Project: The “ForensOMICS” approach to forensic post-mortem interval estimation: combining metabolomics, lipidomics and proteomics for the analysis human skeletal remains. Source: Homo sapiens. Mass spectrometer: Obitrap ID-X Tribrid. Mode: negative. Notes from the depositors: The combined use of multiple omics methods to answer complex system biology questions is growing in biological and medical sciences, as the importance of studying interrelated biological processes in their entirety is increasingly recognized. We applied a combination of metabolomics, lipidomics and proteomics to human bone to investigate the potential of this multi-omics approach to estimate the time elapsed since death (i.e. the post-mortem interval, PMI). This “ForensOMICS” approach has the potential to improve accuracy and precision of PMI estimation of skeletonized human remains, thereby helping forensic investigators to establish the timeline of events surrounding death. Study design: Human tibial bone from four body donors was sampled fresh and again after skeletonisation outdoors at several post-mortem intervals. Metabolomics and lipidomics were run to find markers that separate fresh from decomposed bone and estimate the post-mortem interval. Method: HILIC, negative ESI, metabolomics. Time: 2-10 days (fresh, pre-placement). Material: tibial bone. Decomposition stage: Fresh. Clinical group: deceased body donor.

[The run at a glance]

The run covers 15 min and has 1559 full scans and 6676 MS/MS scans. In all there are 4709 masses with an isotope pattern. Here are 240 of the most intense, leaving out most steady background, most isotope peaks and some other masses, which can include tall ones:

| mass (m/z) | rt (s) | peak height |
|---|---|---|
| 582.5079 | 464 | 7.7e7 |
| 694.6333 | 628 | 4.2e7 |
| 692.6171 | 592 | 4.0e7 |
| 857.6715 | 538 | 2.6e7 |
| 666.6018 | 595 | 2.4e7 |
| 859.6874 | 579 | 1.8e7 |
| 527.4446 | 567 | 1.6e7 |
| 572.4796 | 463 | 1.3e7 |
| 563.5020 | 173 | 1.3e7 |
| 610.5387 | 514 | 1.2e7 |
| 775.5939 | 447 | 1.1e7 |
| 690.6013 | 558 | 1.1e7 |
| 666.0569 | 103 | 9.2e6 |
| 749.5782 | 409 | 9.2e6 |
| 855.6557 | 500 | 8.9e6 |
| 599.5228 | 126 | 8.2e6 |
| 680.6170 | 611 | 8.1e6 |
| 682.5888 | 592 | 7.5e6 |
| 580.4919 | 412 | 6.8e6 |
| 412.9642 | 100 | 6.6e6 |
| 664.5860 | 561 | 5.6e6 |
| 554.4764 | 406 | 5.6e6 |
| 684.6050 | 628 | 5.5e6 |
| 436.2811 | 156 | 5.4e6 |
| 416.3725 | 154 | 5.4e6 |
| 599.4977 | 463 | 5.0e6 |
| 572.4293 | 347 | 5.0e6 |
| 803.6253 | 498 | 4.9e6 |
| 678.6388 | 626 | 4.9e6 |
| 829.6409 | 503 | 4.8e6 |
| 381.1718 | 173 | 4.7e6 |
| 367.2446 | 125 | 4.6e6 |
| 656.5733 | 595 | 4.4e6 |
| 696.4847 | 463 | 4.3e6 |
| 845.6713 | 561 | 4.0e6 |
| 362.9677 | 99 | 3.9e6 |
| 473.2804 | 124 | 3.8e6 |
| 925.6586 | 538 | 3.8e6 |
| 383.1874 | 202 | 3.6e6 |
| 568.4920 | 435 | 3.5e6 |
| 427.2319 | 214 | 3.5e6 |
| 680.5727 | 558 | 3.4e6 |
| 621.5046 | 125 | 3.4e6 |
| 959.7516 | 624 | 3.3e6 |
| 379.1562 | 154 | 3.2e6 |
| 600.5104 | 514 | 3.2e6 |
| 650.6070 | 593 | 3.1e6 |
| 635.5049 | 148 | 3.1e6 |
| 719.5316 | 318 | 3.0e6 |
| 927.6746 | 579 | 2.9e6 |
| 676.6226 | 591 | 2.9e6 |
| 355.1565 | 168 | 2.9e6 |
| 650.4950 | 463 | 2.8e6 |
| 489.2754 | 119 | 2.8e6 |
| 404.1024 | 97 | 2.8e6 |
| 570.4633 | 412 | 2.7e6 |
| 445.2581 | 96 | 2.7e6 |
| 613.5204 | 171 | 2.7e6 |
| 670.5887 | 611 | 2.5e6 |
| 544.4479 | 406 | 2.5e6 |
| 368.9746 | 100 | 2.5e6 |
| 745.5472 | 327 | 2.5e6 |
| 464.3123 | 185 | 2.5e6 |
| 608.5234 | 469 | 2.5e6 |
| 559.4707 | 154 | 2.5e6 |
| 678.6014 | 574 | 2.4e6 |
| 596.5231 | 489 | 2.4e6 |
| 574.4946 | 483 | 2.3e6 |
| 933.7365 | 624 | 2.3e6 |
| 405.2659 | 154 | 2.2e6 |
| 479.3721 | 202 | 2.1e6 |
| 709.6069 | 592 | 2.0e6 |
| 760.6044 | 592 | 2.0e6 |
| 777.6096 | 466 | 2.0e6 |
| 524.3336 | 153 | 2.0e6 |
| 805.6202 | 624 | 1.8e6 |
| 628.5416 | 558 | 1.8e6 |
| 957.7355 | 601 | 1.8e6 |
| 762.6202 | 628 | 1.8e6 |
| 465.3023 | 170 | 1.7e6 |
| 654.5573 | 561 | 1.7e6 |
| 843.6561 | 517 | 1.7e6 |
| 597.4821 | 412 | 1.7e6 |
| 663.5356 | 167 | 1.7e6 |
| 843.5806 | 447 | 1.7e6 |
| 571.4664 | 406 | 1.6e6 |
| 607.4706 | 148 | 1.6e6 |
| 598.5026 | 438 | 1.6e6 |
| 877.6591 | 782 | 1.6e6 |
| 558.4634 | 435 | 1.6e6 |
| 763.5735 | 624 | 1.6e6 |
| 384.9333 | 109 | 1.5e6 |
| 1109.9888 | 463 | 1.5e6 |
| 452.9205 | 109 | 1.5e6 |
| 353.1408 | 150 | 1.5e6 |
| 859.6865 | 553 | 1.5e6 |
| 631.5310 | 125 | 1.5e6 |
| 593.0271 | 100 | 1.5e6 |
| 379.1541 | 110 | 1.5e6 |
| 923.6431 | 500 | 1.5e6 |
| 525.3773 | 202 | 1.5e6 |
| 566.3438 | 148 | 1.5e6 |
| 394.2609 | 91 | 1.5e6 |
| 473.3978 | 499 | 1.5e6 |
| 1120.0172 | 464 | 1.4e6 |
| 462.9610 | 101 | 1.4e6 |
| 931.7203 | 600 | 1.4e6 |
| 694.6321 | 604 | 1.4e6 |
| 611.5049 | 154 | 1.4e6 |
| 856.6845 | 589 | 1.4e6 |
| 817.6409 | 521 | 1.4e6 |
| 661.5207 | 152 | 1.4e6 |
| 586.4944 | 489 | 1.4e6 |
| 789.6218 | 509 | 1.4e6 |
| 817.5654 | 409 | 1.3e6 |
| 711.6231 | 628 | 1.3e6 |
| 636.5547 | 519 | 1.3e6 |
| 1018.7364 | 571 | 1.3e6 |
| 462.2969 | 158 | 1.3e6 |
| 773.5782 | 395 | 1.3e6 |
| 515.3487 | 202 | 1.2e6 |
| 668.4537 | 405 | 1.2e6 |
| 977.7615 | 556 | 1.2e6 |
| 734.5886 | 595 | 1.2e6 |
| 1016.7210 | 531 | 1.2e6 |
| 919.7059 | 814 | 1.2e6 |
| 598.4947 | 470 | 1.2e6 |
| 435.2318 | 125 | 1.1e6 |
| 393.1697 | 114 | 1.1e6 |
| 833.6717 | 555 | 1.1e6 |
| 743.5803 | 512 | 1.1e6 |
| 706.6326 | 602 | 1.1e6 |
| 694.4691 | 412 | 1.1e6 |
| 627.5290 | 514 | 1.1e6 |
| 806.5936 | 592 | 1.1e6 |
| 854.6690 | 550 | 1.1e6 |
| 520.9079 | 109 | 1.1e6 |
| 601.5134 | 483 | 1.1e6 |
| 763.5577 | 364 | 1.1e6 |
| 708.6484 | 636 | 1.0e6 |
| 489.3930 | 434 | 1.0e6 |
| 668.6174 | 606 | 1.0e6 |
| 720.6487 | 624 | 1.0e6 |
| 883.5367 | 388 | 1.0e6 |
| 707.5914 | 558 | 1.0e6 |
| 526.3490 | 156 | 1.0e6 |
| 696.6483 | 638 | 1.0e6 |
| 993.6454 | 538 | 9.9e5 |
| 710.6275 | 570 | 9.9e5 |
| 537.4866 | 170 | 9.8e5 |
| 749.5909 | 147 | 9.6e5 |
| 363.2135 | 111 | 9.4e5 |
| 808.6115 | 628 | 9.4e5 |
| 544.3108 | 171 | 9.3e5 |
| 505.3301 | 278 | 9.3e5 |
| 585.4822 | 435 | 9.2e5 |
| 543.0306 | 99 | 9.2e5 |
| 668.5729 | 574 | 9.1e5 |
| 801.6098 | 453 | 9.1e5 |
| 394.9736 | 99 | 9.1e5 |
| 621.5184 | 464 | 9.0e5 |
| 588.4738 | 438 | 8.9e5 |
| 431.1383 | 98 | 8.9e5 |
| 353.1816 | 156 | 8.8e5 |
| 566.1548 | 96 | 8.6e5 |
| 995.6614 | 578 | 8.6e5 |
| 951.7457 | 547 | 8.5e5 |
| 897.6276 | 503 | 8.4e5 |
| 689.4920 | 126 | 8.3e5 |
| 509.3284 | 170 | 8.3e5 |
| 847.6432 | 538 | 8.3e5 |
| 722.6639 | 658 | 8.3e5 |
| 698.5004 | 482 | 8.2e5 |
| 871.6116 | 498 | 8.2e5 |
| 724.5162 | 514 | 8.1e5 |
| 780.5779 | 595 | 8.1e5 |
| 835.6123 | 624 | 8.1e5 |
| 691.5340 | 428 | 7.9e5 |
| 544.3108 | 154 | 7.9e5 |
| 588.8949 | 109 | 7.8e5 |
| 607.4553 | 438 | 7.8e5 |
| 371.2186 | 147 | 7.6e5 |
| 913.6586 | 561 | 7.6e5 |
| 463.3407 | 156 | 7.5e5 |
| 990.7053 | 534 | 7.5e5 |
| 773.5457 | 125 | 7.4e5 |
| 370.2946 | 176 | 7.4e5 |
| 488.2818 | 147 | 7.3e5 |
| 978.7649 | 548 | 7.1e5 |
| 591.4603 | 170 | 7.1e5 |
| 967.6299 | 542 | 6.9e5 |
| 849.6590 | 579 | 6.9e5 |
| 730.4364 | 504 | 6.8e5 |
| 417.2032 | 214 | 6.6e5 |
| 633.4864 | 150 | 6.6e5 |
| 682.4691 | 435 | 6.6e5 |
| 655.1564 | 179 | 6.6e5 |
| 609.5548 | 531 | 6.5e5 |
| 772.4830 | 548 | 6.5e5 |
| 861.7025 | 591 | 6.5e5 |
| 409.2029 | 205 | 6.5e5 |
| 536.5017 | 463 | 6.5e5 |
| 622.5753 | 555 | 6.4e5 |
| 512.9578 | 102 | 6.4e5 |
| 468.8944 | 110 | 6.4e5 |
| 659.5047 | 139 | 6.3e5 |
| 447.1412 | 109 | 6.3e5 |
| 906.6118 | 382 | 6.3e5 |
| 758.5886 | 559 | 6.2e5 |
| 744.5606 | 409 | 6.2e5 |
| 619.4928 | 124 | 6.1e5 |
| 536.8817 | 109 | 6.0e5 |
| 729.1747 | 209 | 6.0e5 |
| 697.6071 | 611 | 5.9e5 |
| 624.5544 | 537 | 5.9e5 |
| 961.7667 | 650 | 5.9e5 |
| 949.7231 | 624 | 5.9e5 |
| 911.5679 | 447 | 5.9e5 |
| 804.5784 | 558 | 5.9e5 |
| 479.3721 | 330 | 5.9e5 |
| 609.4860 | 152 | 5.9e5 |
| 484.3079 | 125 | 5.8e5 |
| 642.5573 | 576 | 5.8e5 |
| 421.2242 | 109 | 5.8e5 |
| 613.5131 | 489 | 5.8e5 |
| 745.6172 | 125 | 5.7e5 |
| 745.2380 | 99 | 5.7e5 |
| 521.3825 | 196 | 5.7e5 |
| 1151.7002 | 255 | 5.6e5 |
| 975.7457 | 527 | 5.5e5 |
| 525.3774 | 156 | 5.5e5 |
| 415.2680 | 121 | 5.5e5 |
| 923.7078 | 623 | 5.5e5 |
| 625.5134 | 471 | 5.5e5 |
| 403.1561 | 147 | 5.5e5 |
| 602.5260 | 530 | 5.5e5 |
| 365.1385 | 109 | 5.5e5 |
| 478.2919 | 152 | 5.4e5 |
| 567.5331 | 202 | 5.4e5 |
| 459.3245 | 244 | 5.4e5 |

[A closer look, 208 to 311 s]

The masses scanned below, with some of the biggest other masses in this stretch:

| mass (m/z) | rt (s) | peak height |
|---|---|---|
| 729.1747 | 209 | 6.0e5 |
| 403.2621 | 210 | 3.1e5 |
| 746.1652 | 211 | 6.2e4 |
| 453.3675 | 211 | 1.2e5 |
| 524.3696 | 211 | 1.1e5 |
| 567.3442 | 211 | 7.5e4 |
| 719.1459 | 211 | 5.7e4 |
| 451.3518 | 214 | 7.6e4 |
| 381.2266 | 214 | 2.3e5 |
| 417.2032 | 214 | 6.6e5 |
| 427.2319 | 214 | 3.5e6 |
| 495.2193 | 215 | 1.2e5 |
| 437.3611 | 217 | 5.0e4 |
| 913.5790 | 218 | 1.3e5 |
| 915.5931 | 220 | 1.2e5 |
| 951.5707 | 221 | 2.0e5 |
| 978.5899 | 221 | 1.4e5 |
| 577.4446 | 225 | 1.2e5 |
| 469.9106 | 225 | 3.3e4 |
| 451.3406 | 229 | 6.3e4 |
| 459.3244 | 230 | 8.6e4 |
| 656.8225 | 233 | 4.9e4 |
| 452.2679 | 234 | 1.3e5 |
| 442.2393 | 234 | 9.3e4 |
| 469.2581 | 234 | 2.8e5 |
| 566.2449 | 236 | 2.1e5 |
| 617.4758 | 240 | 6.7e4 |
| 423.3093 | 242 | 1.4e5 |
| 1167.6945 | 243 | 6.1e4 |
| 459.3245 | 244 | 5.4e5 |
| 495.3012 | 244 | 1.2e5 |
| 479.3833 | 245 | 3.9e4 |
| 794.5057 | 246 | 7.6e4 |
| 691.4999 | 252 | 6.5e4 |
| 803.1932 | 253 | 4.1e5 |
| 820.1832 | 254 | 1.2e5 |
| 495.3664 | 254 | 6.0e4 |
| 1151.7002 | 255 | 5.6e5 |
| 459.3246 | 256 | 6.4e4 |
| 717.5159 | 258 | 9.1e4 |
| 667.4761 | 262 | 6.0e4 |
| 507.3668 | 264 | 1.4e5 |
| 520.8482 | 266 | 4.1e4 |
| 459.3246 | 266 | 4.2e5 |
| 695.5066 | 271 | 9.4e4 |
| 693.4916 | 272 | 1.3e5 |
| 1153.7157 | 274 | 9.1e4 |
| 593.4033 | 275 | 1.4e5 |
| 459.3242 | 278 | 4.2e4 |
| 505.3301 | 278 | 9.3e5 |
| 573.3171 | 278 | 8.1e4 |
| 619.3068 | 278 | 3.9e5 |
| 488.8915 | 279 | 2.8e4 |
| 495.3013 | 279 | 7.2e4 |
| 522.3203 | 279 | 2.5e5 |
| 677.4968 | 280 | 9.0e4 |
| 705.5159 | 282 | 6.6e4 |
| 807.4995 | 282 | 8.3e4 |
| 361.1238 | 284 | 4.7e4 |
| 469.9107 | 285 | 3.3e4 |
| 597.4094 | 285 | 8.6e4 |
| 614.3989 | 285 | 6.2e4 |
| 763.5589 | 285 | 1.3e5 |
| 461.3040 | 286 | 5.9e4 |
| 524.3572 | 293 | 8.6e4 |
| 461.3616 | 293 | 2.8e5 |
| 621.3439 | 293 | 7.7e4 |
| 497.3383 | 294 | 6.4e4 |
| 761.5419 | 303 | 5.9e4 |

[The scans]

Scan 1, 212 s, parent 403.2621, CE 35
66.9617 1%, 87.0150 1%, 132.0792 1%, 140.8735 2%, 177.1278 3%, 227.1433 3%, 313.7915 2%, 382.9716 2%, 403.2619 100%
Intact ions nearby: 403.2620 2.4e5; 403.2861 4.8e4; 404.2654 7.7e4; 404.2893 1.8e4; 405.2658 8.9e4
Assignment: Composition C28H35O2-; not identified further. A better scan would help confirm this.

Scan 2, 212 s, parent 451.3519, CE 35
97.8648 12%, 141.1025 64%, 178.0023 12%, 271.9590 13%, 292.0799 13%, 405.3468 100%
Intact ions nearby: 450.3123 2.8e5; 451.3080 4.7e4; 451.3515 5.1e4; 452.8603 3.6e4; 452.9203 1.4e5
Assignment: Losses from the precursor: CH2O2 to 405.3468. Tentative formulas, best first: C26H47N2O4-, score 0.71. Assuming C26H47N2O4-: fragments: 405.3468 C25H45N2O2-, 141.1025 C7H13N2O-. The spectrum may be mixed.

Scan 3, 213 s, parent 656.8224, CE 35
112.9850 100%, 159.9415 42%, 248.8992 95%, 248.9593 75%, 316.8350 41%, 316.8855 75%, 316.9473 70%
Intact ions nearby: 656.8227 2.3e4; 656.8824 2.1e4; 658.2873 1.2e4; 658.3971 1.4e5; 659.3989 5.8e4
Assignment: Likely inorganic or metal-containing ion.

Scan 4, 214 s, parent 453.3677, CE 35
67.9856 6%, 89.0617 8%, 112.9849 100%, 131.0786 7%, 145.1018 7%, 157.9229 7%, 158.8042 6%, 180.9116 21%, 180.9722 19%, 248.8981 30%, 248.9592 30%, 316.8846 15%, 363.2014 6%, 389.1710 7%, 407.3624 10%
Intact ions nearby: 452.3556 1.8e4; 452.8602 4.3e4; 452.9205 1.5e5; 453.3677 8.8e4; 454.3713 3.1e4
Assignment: No annotation. The spectrum may be mixed.

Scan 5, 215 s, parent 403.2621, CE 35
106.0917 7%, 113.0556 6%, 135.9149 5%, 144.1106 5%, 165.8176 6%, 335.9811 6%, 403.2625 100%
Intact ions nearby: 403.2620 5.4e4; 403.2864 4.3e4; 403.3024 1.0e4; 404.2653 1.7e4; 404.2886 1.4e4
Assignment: Composition C28H35O2-; not identified further. A better scan would help confirm this.

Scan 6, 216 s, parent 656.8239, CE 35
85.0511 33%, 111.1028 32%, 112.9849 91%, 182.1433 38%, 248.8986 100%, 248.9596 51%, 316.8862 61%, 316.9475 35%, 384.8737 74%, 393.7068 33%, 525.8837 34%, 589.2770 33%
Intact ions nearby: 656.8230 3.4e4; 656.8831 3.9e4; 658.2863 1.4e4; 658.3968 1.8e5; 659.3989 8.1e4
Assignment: Likely inorganic or metal-containing ion. The spectrum may be mixed.

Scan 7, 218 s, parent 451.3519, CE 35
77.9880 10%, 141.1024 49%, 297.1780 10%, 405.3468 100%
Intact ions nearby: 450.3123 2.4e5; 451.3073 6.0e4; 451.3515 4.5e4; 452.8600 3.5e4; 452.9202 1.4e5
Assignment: Ion formula probably C26H47N2O4-. The spectrum may be mixed.
Fragment ions:
- 405.3468 C25H45N2O2- (loss of CH2O2)
- 297.1780 C15H25N2O4- (loss of C11H22)
- 141.1024 C7H13N2O-

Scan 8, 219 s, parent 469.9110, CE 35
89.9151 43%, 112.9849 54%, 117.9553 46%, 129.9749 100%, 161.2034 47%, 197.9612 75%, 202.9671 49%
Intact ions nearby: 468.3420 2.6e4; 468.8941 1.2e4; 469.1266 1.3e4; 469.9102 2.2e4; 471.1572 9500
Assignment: Likely inorganic or metal-containing ion.

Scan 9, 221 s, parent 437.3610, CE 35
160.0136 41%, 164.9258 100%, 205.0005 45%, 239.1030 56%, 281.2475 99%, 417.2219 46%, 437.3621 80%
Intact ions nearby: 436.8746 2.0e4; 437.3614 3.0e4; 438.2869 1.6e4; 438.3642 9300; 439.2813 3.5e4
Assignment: Ion formula probably C27H49O4-. A better scan would help confirm this. Much of the strong signal is not assigned to this ion.

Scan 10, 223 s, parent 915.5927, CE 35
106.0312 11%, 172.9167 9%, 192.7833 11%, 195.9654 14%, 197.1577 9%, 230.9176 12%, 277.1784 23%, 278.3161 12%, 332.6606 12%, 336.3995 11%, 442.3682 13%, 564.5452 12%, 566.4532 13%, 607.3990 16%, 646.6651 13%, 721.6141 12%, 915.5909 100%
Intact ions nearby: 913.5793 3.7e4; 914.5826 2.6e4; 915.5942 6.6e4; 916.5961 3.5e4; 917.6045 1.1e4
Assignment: Ion formula probably C56H83O10-. Another ion of the same compound would help confirm this.

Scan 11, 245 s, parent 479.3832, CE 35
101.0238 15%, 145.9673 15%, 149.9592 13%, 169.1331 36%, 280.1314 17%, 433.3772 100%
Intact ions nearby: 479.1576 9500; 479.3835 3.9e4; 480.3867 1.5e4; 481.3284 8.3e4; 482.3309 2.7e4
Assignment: Losses from the precursor: CH2O2 to 433.3772. Tentative formulas, best first: C28H51N2O4-, score 0.83. Assuming C28H51N2O4-: assigned product ions: 433.3772 C27H49N2O2-, 169.1331 C9H17N2O-, 101.0238 C4H5O3-.

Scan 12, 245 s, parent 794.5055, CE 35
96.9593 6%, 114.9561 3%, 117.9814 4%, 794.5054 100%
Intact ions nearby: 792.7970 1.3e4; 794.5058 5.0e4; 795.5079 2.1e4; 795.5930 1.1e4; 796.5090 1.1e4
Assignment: Ion formula probably C40H76NO12S-.

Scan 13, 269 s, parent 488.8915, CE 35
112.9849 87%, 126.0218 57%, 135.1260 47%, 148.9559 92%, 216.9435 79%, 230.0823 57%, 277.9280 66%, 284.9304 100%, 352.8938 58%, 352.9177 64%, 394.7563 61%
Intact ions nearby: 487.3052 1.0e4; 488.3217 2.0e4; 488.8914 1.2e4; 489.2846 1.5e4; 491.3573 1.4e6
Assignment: Likely inorganic or metal-containing ion. The spectrum may be mixed.

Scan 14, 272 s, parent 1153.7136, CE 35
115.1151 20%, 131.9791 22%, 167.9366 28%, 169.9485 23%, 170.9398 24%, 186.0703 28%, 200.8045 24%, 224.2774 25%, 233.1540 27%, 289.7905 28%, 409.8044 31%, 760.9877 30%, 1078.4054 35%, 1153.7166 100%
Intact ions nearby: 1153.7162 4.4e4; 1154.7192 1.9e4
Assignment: Ion formula probably C57H103N2O21-. The selected precursor is its M+2 isotope peak.

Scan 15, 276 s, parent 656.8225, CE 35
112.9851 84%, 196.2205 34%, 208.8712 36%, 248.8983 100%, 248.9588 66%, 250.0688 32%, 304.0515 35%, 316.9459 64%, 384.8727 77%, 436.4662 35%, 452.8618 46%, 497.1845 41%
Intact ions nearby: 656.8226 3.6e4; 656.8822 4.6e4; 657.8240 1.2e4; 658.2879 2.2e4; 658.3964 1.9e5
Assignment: Likely inorganic or metal-containing ion. The spectrum may be mixed.

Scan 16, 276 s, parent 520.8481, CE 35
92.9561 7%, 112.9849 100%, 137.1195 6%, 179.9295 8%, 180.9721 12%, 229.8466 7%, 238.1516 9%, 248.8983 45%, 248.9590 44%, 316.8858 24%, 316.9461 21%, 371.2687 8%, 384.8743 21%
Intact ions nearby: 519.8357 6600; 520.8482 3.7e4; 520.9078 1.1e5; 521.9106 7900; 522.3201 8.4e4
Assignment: Likely inorganic or metal-containing ion. The spectrum may be mixed.

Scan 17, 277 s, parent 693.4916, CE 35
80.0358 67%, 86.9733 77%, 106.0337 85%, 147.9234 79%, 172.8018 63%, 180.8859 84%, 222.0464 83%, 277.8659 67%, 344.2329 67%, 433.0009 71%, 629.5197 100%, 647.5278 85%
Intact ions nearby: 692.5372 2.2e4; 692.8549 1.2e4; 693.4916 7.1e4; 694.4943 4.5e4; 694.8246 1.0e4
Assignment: Ion formula probably C38H68F3O7-. Another ion of the same compound would help confirm this. Much of the strong signal is not assigned to this ion.

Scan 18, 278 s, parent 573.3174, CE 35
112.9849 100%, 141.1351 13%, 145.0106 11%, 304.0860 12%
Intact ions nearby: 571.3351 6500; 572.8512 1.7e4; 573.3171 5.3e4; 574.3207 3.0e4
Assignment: Ion formula probably C34H46NaO6-. Another ion of the same compound would help confirm this.
Fragment ions:
- 145.0106 C3H6NaO5-
- 112.9849 C2H2NaO4-

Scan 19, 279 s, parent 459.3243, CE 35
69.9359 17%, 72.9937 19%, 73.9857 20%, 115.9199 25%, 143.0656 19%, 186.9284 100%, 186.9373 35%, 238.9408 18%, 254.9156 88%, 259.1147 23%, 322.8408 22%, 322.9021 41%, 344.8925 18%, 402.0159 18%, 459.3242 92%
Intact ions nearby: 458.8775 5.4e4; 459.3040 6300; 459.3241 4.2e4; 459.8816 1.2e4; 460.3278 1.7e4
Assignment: Composition C32H43O2-; not identified further. Another ion of the same compound would help confirm this. Much of the strong signal is not assigned to this ion. The spectrum may be mixed.

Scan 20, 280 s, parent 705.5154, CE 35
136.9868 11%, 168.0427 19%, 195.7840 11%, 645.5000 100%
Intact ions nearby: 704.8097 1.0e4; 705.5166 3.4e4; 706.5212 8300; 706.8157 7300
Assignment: Composition C37H74N2O8P-; not identified further. A better scan would help confirm this.

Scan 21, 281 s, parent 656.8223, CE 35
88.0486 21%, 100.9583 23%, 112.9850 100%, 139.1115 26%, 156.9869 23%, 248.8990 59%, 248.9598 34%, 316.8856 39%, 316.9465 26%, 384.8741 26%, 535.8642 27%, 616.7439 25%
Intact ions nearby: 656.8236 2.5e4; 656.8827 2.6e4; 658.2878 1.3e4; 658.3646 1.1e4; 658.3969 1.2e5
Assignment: Likely inorganic or metal-containing ion. The spectrum may be mixed.

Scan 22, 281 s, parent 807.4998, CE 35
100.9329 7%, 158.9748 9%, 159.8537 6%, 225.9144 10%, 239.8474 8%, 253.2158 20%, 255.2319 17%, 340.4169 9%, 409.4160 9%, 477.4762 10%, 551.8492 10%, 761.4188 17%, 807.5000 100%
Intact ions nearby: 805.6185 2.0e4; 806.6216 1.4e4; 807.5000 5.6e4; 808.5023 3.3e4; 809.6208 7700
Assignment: Composition C41H76O13P-; not identified further. A better scan would help confirm this.

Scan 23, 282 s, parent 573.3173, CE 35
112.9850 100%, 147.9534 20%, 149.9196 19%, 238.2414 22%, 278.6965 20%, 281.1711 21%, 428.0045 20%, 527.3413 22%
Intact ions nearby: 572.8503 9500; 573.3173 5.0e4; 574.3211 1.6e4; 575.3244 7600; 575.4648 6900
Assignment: Ion formula probably C34H46NaO6-. Another ion of the same compound would help confirm this. Much of the strong signal is not assigned to this ion.

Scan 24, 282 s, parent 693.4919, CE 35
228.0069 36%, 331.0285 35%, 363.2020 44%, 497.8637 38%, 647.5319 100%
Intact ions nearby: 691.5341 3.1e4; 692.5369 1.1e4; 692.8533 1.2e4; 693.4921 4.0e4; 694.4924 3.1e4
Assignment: Ion formula probably C38H68F3O7-. Another ion of the same compound would help confirm this. Much of the strong signal is not assigned to this ion.

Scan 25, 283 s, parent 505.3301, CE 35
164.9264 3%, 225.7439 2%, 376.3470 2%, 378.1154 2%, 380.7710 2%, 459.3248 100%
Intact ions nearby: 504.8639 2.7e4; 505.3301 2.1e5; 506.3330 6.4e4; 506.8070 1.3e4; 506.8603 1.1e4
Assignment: Composition C33H45O4-; not identified further. A better scan would help confirm this.
Fragment ions:
- 459.3248 C32H43O2- (loss of CH2O2)

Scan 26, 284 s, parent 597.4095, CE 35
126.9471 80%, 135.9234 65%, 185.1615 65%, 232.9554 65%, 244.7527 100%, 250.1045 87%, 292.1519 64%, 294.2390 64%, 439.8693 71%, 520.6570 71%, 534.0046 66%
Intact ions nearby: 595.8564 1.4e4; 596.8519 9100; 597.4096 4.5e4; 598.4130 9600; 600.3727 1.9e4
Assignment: Ion formula probably C35H58NaO6-. Another ion of the same compound would help confirm this. Much of the strong signal is not assigned to this ion.

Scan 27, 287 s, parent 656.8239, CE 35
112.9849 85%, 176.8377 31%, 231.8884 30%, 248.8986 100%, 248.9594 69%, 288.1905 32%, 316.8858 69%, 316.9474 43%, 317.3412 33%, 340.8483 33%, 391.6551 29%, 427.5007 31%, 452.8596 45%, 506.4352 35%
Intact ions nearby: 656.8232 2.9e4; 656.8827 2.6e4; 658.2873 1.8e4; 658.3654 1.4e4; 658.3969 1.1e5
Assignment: Likely inorganic or metal-containing ion.

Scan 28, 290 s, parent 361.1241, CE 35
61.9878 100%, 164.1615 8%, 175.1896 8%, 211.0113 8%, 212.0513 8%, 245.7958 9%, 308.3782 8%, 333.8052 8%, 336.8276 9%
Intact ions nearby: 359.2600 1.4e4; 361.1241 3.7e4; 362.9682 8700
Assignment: Tentative formulas, best first: C14H21N2O9-, score 0.11.

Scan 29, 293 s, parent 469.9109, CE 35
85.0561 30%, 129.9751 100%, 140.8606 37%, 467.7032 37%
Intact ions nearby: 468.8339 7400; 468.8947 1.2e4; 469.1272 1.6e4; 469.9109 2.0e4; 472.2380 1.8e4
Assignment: Likely inorganic or metal-containing ion.

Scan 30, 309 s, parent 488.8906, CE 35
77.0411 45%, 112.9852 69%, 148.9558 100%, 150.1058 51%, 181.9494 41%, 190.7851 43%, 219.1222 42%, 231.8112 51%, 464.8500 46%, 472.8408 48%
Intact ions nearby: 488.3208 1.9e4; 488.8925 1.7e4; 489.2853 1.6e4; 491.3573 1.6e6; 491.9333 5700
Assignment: Likely inorganic or metal-containing ion. The spectrum may be mixed.

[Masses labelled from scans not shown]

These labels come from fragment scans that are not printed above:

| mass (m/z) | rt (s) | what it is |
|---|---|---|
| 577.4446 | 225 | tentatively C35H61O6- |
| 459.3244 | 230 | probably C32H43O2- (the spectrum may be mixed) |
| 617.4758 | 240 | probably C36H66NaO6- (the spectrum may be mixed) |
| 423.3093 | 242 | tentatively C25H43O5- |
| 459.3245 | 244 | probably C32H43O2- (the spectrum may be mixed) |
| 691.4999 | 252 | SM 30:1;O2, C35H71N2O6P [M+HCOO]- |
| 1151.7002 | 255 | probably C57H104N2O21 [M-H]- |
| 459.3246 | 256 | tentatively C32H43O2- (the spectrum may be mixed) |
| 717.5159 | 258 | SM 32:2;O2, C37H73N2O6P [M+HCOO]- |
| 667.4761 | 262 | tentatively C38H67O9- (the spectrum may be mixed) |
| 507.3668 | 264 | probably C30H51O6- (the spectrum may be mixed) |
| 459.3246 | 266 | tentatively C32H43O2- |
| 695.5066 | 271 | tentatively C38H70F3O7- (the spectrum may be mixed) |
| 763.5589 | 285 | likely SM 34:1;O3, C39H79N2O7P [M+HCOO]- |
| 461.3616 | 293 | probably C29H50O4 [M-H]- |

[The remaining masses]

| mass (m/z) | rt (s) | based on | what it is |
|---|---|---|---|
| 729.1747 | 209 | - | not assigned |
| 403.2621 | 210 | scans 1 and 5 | probably C28H35O2- |
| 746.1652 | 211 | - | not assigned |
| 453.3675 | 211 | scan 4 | not assigned |
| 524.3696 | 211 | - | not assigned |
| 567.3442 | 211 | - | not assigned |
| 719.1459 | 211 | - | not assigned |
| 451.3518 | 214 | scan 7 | tentatively C26H47N2O4- (the spectrum may be mixed) |
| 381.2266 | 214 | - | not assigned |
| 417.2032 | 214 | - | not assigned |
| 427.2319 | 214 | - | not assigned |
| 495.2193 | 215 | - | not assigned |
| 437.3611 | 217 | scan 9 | tentatively C27H49O4- (the spectrum may be mixed) |
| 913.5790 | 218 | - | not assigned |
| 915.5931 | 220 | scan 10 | tentatively C56H83O10-, which with 951.5707 and 978.5899 fits [M-H]- of C56H84O10 |
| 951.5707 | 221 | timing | probably [M+Cl]- of the molecule that gives 915.5931 (tentatively C56H84O10) |
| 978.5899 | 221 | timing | probably [M+NO3]- of the molecule that gives 915.5931 (tentatively C56H84O10) |
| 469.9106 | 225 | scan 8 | probably an inorganic or metal-containing ion |
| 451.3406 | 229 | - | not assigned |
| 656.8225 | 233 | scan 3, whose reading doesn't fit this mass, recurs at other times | not assigned (perhaps background, or a peak's tail) |
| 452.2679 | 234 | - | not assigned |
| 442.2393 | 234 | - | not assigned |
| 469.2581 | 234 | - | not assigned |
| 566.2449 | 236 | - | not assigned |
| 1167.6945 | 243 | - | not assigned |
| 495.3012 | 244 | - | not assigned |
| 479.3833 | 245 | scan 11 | not assigned |
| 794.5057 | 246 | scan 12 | tentatively C40H76NO12S- |
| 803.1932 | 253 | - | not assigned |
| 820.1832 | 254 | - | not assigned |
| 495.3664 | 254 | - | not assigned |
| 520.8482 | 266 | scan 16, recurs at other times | probably an inorganic or metal-containing ion (perhaps background, or a peak's tail) |
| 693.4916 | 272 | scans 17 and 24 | tentatively C38H68F3O7- (the spectrum may be mixed) |
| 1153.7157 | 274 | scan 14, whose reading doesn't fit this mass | not assigned |
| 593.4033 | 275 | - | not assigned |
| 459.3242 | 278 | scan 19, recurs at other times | probably C32H43O2- (the spectrum may be mixed) (perhaps background, or a peak's tail) |
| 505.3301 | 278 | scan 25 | probably C33H45O4-, which with 522.3203 and 573.3171 fits [M+HCOO]- of C32H44O2 |
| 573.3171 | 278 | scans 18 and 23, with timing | probably [M+HCOO+HCOONa]- of the molecule that gives 505.3301 (C32H44O2) |
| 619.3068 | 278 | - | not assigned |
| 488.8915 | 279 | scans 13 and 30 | probably an inorganic or metal-containing ion |
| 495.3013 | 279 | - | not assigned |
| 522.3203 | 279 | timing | probably [M+NO3]- of the molecule that gives 505.3301 (C32H44O2) |
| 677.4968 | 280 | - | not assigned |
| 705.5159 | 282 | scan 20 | probably C37H74N2O8P- |
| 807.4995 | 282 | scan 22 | probably C41H76O13P- |
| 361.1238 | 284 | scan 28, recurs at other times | not assigned (perhaps background, or a peak's tail) |
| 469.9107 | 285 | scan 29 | probably an inorganic or metal-containing ion |
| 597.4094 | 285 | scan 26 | tentatively C35H58NaO6- (the spectrum may be mixed) |
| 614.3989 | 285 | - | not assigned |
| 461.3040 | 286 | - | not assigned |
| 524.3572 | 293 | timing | probably [M+NO3]- of the molecule that gives 461.3616 (C29H50O4) |
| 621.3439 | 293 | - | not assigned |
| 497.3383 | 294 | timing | probably [M+Cl]- of the molecule that gives 461.3616 (C29H50O4) |
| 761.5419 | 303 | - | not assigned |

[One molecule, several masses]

- At 220 s, 3 masses probably come from one molecule, C56H84O10: 915.5931 [M-H]-, 951.5707 [M+Cl]- and 978.5899 [M+NO3]-.
- At 278 s, 3 masses probably come from one molecule, C32H44O2: 505.3301 [M+HCOO]-, 522.3203 [M+NO3]- and 573.3171 [M+HCOO+HCOONa]-.
- At 293 s, 3 masses probably come from one molecule, C29H50O4: 461.3616 [M-H]-, 497.3383 [M+Cl]- and 524.3572 [M+NO3]-.